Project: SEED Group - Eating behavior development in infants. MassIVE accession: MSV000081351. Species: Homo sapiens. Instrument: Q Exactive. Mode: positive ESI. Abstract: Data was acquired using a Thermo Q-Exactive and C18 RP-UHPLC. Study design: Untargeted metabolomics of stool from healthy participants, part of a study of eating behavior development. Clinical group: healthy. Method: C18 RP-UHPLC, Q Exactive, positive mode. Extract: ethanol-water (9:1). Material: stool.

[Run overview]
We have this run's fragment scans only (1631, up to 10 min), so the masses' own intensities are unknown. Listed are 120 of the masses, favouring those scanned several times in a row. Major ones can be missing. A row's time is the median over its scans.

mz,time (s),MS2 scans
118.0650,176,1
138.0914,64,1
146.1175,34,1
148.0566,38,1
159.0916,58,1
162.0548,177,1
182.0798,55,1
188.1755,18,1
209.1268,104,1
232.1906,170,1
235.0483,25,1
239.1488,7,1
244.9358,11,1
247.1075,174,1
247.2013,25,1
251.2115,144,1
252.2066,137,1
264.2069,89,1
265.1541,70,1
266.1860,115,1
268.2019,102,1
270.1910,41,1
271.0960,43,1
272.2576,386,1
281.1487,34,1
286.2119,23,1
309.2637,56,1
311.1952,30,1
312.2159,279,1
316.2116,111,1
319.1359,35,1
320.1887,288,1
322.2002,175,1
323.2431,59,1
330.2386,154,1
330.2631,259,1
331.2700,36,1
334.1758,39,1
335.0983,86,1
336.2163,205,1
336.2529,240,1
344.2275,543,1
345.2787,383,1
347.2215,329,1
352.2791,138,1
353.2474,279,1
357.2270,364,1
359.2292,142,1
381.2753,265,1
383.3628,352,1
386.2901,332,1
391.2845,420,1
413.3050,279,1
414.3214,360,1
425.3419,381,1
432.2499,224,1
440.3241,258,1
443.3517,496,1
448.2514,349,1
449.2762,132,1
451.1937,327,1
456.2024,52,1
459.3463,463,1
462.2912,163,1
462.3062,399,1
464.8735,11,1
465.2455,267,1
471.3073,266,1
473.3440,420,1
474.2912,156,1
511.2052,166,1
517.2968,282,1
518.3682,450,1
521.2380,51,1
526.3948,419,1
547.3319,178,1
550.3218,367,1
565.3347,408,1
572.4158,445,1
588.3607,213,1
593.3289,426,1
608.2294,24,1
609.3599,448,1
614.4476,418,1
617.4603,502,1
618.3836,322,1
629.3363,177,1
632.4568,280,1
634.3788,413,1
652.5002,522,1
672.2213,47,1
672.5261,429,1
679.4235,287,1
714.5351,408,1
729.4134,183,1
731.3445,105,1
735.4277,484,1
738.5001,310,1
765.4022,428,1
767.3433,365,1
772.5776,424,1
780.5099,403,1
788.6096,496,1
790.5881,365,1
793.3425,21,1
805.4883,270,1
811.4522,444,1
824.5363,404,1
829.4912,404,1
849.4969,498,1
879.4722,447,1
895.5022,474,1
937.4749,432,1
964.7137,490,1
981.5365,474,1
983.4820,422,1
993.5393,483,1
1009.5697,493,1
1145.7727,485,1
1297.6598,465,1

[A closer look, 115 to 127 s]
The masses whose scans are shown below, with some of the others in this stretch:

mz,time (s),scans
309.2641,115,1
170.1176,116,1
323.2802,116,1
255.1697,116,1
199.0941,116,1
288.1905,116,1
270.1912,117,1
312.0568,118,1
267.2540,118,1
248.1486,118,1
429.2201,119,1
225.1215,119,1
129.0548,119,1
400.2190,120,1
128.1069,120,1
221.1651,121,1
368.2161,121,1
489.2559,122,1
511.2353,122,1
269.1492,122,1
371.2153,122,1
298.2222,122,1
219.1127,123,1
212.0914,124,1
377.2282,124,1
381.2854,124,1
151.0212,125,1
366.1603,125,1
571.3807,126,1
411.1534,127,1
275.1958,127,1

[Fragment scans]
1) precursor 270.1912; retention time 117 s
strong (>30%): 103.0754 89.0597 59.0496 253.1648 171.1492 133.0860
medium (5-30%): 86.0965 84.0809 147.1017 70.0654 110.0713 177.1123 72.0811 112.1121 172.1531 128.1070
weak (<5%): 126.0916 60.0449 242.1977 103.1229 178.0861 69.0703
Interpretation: Ion formula C11H28NO6+; adduct and structure open.
Assigned peaks: 59.0496 = C3H7O+ | 89.0597 = C4H9O2+ | 103.0754 = C5H11O2+ | 147.1017 = C7H15O3+ | 177.1123 = C8H17O4+ | 253.1648 = C11H25O6+

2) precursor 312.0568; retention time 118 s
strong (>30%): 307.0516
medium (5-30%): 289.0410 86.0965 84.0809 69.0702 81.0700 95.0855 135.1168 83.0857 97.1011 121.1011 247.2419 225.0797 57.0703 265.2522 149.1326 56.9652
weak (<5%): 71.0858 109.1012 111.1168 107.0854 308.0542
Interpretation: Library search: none. No formula scored well. By mass alone: 97.1011 C7H13+, 95.0855 C7H11+, 86.0965 C5H12N+, 84.0809 C5H10N+, 83.0857 C6H11+, 81.0700 C6H9+, 69.0702 C5H9+, 57.0703 C4H9+.

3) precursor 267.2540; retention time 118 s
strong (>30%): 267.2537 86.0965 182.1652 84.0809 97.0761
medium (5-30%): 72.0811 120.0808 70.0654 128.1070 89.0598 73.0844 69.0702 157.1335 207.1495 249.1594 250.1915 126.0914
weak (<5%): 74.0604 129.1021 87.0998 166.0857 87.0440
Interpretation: Ion C15H31N4+, likely [M+H]+ of C15H30N4; structure open.
Assigned peaks: 69.0702 = C5H9+ | 70.0654 = C4H8N+ | 72.0811 = C4H10N+ | 84.0809 = C5H10N+ | 86.0965 = C5H12N+ | 97.0761 = C5H9N2+ | 120.0808 = C8H10N+ | 182.1652 = C10H20N3+ | 267.2537 = C15H31N4+ precursor

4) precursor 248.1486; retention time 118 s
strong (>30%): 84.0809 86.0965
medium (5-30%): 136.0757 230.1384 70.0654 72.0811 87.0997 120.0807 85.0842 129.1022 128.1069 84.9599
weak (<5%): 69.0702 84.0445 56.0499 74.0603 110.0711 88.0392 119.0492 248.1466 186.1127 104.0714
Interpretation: Ion C11H22NO5+, likely [M+H]+ of C11H21NO5; structure open.
Assigned peaks: 56.0499 = C3H6N+ | 69.0702 = C5H9+ | 70.0654 = C4H8N+ | 72.0811 = C4H10N+ | 74.0603 = C3H8NO+ | 84.0445 = C4H6NO+ | 84.0809 = C5H10N+ | 86.0965 = C5H12N+ | 88.0392 = C3H6NO2+ | 120.0807 = C8H10N+ | 128.1069 = C7H14NO+ | 136.0757 = C8H10NO+ | 230.1384 = C11H20NO4+ | 248.1466 = C11H22NO5+ precursor

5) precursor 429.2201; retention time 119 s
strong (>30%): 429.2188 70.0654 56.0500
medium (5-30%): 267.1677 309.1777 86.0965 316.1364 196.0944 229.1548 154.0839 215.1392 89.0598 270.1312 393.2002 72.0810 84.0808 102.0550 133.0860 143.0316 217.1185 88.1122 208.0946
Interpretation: Ion C18H34N2NaO8+, likely [M+Na]+ of C18H34N2O8; structure open.
Assigned peaks: 56.0500 = C3H6N+ | 70.0654 = C4H8N+ | 72.0810 = C4H10N+ | 84.0808 = C5H10N+ | 86.0965 = C5H12N+ | 88.1122 = C5H14N+ | 89.0598 = C4H9O2+ | 102.0550 = C4H8NO2+ | 143.0316 = C4H8NaO4+ | 154.0839 = C6H13NNaO2+ | 196.0944 = C8H15NNaO3+ | 208.0946 = C9H15NNaO3+ | 215.1392 = C10H19N2O3+ | 217.1185 = C9H17N2O4+ | 229.1548 = C11H21N2O3+ | 267.1677 = C12H24N2NaO3+ | 270.1312 = C11H21NNaO5+ | 309.1777 = C14H26N2NaO4+ | 316.1364 = C12H23NNaO7+ | 429.2188 = C18H34N2NaO8+ precursor

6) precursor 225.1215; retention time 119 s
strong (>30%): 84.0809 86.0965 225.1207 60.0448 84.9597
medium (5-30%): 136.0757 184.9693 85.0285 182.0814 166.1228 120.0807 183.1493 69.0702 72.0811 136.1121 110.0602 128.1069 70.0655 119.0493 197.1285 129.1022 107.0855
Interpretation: Tentative composition C9H18N2NaO3+. This spectrum alone may not be enough to confirm it.
Assigned peaks: 60.0448 = C2H6NO+ | 69.0702 = C5H9+ | 70.0655 = C4H8N+ | 72.0811 = C4H10N+ | 84.0809 = C5H10N+ | 85.0285 = C4H5O2+ | 86.0965 = C5H12N+ | 107.0855 = C8H11+ | 110.0602 = C6H8NO+ | 119.0493 = C8H7O+ | 120.0807 = C8H10N+ | 128.1069 = C7H14NO+ | 129.1022 = C6H13N2O+ | 136.0757 = C8H10NO+ | 136.1121 = C9H14N+ | 225.1207 = C9H18N2NaO3+ precursor

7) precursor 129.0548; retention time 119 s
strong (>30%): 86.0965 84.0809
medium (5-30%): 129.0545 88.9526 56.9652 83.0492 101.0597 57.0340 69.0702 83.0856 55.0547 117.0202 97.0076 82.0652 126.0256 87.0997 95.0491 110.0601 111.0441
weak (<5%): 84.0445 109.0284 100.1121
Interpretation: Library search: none. No formula scored well. Mass differences fit CO to 101.0597, CH2O2 to 83.0492, C2H2O3 to 55.0547. By mass alone: 111.0441 C6H7O2+, 83.0492 C5H7O+, 69.0702 C5H9+, 57.0340 C3H5O+, 55.0547 C4H7+.

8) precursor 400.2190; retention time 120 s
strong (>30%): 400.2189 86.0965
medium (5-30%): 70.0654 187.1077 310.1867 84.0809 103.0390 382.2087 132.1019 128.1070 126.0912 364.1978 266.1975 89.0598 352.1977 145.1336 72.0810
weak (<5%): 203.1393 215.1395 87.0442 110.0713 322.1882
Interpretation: Tentative composition C17H30N5O6+.
Assigned peaks: 70.0654 = C4H8N+ | 72.0810 = C4H10N+ | 84.0809 = C5H10N+ | 86.0965 = C5H12N+ | 87.0442 = C4H7O2+ | 89.0598 = C4H9O2+ | 103.0390 = C4H7O3+ | 110.0713 = C5H8N3+ | 126.0912 = C7H12NO+ | 128.1070 = C7H14NO+ | 132.1019 = C6H14NO2+ | 145.1336 = C7H17N2O+ | 187.1077 = C8H15N2O3+ | 203.1393 = C9H19N2O3+ | 215.1395 = C10H19N2O3+ | 310.1867 = C14H24N5O3+ | 322.1882 = C15H24N5O3+ | 352.1977 = C16H26N5O4+ | 364.1978 = C17H26N5O4+ | 382.2087 = C17H28N5O5+ | 400.2189 = C17H30N5O6+ precursor

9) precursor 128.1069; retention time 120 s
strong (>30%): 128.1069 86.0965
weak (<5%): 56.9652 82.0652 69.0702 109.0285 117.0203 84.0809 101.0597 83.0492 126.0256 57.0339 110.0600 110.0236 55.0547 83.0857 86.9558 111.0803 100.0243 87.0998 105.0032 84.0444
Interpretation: Ion formula C7H14NO+; adduct and structure open.
Chance of each structure: 3-Amino-5-methylhexanoic acid, CC(C)CC(N)CC(=O)O as [M+H-H2O]+ (24%) | 4-butylazetidin-2-one, CCCCC1CC(=O)N1 as [M+H]+ (5%) | 3-Amino-4-methylhexanoic acid, CCC(C)C(N)CC(=O)O as [M+H-H2O]+ (4%) | 4-(2-methylpropyl)azetidin-2-one, CC(C)CC1CC(=O)N1 as [M+H]+ (3%) | not listed (64%)
Assigned peaks: 55.0547 = C4H7+ | 57.0339 = C3H5O+ | 69.0702 = C5H9+ | 82.0652 = C5H8N+ | 83.0492 = C5H7O+ | 83.0857 = C6H11+ | 84.0809 = C5H10N+ | 86.0965 = C5H12N+ | 111.0803 = C7H11O+ | 128.1069 = C7H14NO+ precursor

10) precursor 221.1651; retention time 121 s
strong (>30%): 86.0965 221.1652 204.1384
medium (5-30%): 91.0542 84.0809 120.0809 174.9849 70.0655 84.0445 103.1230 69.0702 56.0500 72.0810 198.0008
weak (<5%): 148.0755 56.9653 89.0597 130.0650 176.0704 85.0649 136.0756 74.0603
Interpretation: Ion C13H21N2O+, likely [M+H]+ of C13H20N2O; structure open.
Chance of each structure for C13H20N2O [M+H]+: N-(5-aminopentyl)-2-phenylacetamide, NCCCCCNC(=O)Cc1ccccc1 (in silico) (23%) | not listed (77%)
Assigned peaks: 56.0500 = C3H6N+ | 69.0702 = C5H9+ | 70.0655 = C4H8N+ | 72.0810 = C4H10N+ | 84.0445 = C4H6NO+ | 84.0809 = C5H10N+ | 86.0965 = C5H12N+ | 91.0542 = C7H7+ | 103.1230 = C5H15N2+ | 120.0809 = C8H10N+ | 148.0755 = C9H10NO+ | 204.1384 = C13H18NO+ | 221.1652 = C13H21N2O+ precursor

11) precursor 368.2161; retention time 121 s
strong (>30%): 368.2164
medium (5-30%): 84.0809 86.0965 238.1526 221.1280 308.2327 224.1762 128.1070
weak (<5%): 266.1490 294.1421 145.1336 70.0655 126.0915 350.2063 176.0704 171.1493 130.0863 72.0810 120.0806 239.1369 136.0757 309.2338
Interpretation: Tentative composition C16H31N3NaO5+. A better scan would help confirm this.
Chance of each structure for C16H31N3O5 [M+Na]+: CCCCCNC(=O)CNC(=O)CCNC(=O)C(O)C(C)(C)CO (17%) | CC(C)(CO)C(O)C(=O)NCCC(=O)NCCCN1CCOCC1 (8%) | not listed (75%)
Assigned peaks: 70.0655 = C4H8N+ | 72.0810 = C4H10N+ | 84.0809 = C5H10N+ | 86.0965 = C5H12N+ | 120.0806 = C8H10N+ | 126.0915 = C7H12NO+ | 128.1070 = C7H14NO+ | 130.0863 = C6H12NO2+ | 136.0757 = C8H10NO+ | 145.1336 = C7H17N2O+ | 171.1493 = C9H19N2O+ | 176.0704 = C10H10NO2+ | 224.1762 = C12H22N3O+ | 238.1526 = C10H21N3NaO2+ | 239.1369 = C10H20N2NaO3+ | 294.1421 = C12H21N3NaO4+ | 350.2063 = C16H29N3NaO4+ | 368.2164 = C16H31N3NaO5+ precursor

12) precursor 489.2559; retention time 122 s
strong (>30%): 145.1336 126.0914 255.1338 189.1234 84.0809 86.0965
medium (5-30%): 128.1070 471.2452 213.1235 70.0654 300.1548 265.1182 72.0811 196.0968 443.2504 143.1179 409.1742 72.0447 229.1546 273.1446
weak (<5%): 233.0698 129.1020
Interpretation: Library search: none. Formula candidates: C21H37N4O9+, score 0.27. Mass differences fit H2O to 471.2452. By mass alone: 86.0965 C5H12N+, 84.0809 C5H10N+, 72.0811 C4H10N+, 72.0447 C3H6NO+, 70.0654 C4H8N+. Commonly read as 86.0965 (leucine or isoleucine immonium), 84.0809 (lysine or pipecolate immonium), though other structures fit.

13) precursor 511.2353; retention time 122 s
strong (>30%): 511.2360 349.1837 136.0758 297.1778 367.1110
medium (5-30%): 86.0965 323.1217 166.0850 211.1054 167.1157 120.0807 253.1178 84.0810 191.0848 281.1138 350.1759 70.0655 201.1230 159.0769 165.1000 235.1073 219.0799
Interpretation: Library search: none. No formula scored well. Mass differences fit C6H10O5 to 349.1837. By mass alone: 136.0758 C8H10NO+, 120.0807 C8H10N+, 86.0965 C5H12N+, 84.0810 C5H10N+, 70.0655 C4H8N+. Commonly read as 136.0758 (tyrosine immonium), 120.0807 (phenylalanine immonium), 86.0965 (leucine or isoleucine immonium), though other structures fit.

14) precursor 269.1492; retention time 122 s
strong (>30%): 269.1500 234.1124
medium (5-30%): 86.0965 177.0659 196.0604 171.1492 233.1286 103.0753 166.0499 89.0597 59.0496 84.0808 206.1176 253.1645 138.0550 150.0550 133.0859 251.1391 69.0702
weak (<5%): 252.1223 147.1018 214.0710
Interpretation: Formula C13H20N2O4 ([M+H]+), rings plus double bonds: 5. No structure assigned.
Assigned peaks: 59.0496 = C3H7O+ | 69.0702 = C5H9+ | 84.0808 = C5H10N+ | 86.0965 = C5H12N+ | 89.0597 = C4H9O2+ | 103.0753 = C5H11O2+ | 138.0550 = C7H8NO2+ | 147.1018 = C7H15O3+ | 150.0550 = C8H8NO2+ | 166.0499 = C8H8NO3+ | 171.1492 = C9H19N2O+ | 196.0604 = C9H10NO4+ | 206.1176 = C12H16NO2+ | 233.1286 = C13H17N2O2+ | 234.1124 = C13H16NO3+ | 251.1391 = C13H19N2O3+ | 252.1223 = C13H18NO4+ | 269.1500 = C13H21N2O4+ precursor

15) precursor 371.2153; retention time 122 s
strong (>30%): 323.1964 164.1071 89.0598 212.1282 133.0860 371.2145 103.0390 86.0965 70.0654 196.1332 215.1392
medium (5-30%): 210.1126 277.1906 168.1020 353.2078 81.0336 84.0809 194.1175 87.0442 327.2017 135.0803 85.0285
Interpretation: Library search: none. Formula candidates: C18H31N2O6+, score 0.60. Top candidate: [M+H]+ of C18H30N2O6. If C18H31N2O6+: assigned ions: 353.2078 C18H29N2O5+, 323.1964 C17H27N2O4+, 277.1906 C16H25N2O2+, 215.1392 C10H19N2O3+, 212.1282 C11H18NO3+, 210.1126 C11H16NO3+, 196.1332 C11H18NO2+, 194.1175 C11H16NO2+, 168.1020 C9H14NO2+, 164.1071 C10H14NO+, 135.0803 C9H11O+, 103.0390 C4H7O3+, 89.0598 C4H9O2+, 87.0442 C4H7O2+, 86.0965 C5H12N+, 85.0285 C4H5O2+, 84.0809 C5H10N+, 81.0336 C5H5O+, 70.0654 C4H8N+.

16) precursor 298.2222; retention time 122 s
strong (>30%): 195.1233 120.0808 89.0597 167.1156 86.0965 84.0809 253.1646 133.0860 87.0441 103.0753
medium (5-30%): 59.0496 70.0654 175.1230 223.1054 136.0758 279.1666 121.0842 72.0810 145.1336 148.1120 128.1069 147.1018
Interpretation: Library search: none. No formula scored well. Mass differences fit C2H7N to 253.1646. By mass alone: 89.0597 C4H9O2+, 87.0441 C4H7O2+, 86.0965 C5H12N+, 84.0809 C5H10N+, 72.0810 C4H10N+, 70.0654 C4H8N+, 59.0496 C3H7O+. Commonly read as 89.0597 (polyethylene glycol unit), 86.0965 (leucine or isoleucine immonium), 84.0809 (lysine or pipecolate immonium), though other structures fit.

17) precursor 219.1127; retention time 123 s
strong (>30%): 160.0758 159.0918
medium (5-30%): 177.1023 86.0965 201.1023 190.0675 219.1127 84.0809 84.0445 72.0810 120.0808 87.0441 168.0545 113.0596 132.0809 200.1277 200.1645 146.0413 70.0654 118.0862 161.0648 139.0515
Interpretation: Ion C12H15N2O2+, likely [M+H]+ of C12H14N2O2; structure open. Class: Indoles and derivatives.
Chance of each structure for C12H14N2O2 [M+H]+: N-Acetylserotonin, CC(=O)NCCc1c[nH]c2ccc(O)cc12 (43%) | not listed (57%)
Assigned peaks: 70.0654 = C4H8N+ | 72.0810 = C4H10N+ | 84.0445 = C4H6NO+ | 84.0809 = C5H10N+ | 87.0441 = C4H7O2+ | 113.0596 = C6H9O2+ | 120.0808 = C8H10N+ | 132.0809 = C9H10N+ | 159.0918 = C10H11N2+ | 160.0758 = C10H10NO+ | 177.1023 = C10H13N2O+ | 201.1023 = C12H13N2O+ | 219.1127 = C12H15N2O2+ precursor

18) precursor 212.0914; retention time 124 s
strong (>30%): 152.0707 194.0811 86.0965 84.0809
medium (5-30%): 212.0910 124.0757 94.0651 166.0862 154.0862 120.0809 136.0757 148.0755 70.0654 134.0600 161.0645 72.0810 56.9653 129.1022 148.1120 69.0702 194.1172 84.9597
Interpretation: Ion C10H14NO4+, likely [M+H]+ of C10H13NO4; structure open.
Assigned peaks: 69.0702 = C5H9+ | 70.0654 = C4H8N+ | 72.0810 = C4H10N+ | 84.0809 = C5H10N+ | 94.0651 = C6H8N+ | 120.0809 = C8H10N+ | 124.0757 = C7H10NO+ | 134.0600 = C8H8NO+ | 136.0757 = C8H10NO+ | 148.0755 = C9H10NO+ | 152.0707 = C8H10NO2+ | 154.0862 = C8H12NO2+ | 166.0862 = C9H12NO2+ | 194.0811 = C10H12NO3+ | 212.0910 = C10H14NO4+ precursor

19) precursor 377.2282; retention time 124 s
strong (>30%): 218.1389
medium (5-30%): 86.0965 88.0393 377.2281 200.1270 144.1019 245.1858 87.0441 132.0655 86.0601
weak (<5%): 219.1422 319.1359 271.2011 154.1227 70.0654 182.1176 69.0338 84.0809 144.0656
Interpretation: Ion C17H33N2O7+, likely [M+H]+ of C17H32N2O7; structure open.
Assigned peaks: 86.0601 = C4H8NO+ | 86.0965 = C5H12N+ | 87.0441 = C4H7O2+ | 88.0393 = C3H6NO2+ | 132.0655 = C5H10NO3+ | 144.1019 = C7H14NO2+ | 218.1389 = C10H20NO4+ | 245.1858 = C12H25N2O3+ | 377.2281 = C17H33N2O7+ precursor

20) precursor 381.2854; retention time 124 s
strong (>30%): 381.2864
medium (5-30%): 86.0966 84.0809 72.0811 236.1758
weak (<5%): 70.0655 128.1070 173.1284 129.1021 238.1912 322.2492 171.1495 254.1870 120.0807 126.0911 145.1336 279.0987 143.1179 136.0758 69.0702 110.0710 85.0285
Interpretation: Tentative composition C20H37N4O3+.
Assigned peaks: 69.0702 = C5H9+ | 70.0655 = C4H8N+ | 72.0811 = C4H10N+ | 84.0809 = C5H10N+ | 85.0285 = C4H5O2+ | 86.0966 = C5H12N+ | 110.0710 = C5H8N3+ | 120.0807 = C8H10N+ | 126.0911 = C7H12NO+ | 128.1070 = C7H14NO+ | 129.1021 = C6H13N2O+ | 136.0758 = C8H10NO+ | 143.1179 = C7H15N2O+ | 145.1336 = C7H17N2O+ | 171.1495 = C9H19N2O+ | 173.1284 = C8H17N2O2+ | 236.1758 = C13H22N3O+ | 238.1912 = C13H24N3O+ | 254.1870 = C13H24N3O2+ | 322.2492 = C18H32N3O2+ | 381.2864 = C20H37N4O3+ precursor

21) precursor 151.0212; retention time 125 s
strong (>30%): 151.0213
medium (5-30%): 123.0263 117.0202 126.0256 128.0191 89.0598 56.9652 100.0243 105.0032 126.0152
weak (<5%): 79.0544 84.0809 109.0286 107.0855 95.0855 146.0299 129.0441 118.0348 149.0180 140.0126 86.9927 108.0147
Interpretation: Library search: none. No formula scored well. Mass differences fit CO to 123.0263. By mass alone: 79.0544 C6H7+.

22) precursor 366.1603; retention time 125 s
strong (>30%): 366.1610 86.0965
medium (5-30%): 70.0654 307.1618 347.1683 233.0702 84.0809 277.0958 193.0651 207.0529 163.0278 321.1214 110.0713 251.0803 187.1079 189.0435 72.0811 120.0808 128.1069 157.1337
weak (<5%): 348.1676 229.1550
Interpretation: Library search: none. No formula scored well. By mass alone: 157.1337 C8H17N2O+, 120.0808 C8H10N+, 86.0965 C5H12N+, 84.0809 C5H10N+, 72.0811 C4H10N+, 70.0654 C4H8N+. Commonly read as 120.0808 (phenylalanine immonium), 86.0965 (leucine or isoleucine immonium), 84.0809 (lysine or pipecolate immonium), though other structures fit.

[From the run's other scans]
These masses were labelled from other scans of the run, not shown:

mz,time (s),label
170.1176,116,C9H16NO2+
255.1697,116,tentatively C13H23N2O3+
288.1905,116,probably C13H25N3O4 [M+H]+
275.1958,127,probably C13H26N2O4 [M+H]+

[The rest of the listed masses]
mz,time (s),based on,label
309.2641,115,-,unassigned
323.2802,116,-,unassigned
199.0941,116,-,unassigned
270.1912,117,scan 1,C11H28NO6+
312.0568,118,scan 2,unassigned
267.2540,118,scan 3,probably C15H30N4 [M+H]+
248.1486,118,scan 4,probably C11H21NO5 [M+H]+
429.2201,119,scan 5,probably C18H34N2O8 [M+Na]+
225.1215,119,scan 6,tentatively C9H18N2NaO3+
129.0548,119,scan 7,unassigned
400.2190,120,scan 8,tentatively C17H30N5O6+
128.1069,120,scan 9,C7H14NO+
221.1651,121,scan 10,probably C13H20N2O [M+H]+
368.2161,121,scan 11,tentatively C16H31N3NaO5+
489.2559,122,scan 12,unassigned
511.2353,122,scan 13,unassigned
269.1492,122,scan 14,probably C13H20N2O4 [M+H]+
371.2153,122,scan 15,unassigned
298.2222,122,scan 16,unassigned
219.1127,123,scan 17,probably C12H14N2O2 [M+H]+
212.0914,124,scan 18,probably C10H13NO4 [M+H]+
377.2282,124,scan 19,probably C17H32N2O7 [M+H]+
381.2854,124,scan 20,tentatively C20H37N4O3+
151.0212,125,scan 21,unassigned
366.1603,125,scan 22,unassigned
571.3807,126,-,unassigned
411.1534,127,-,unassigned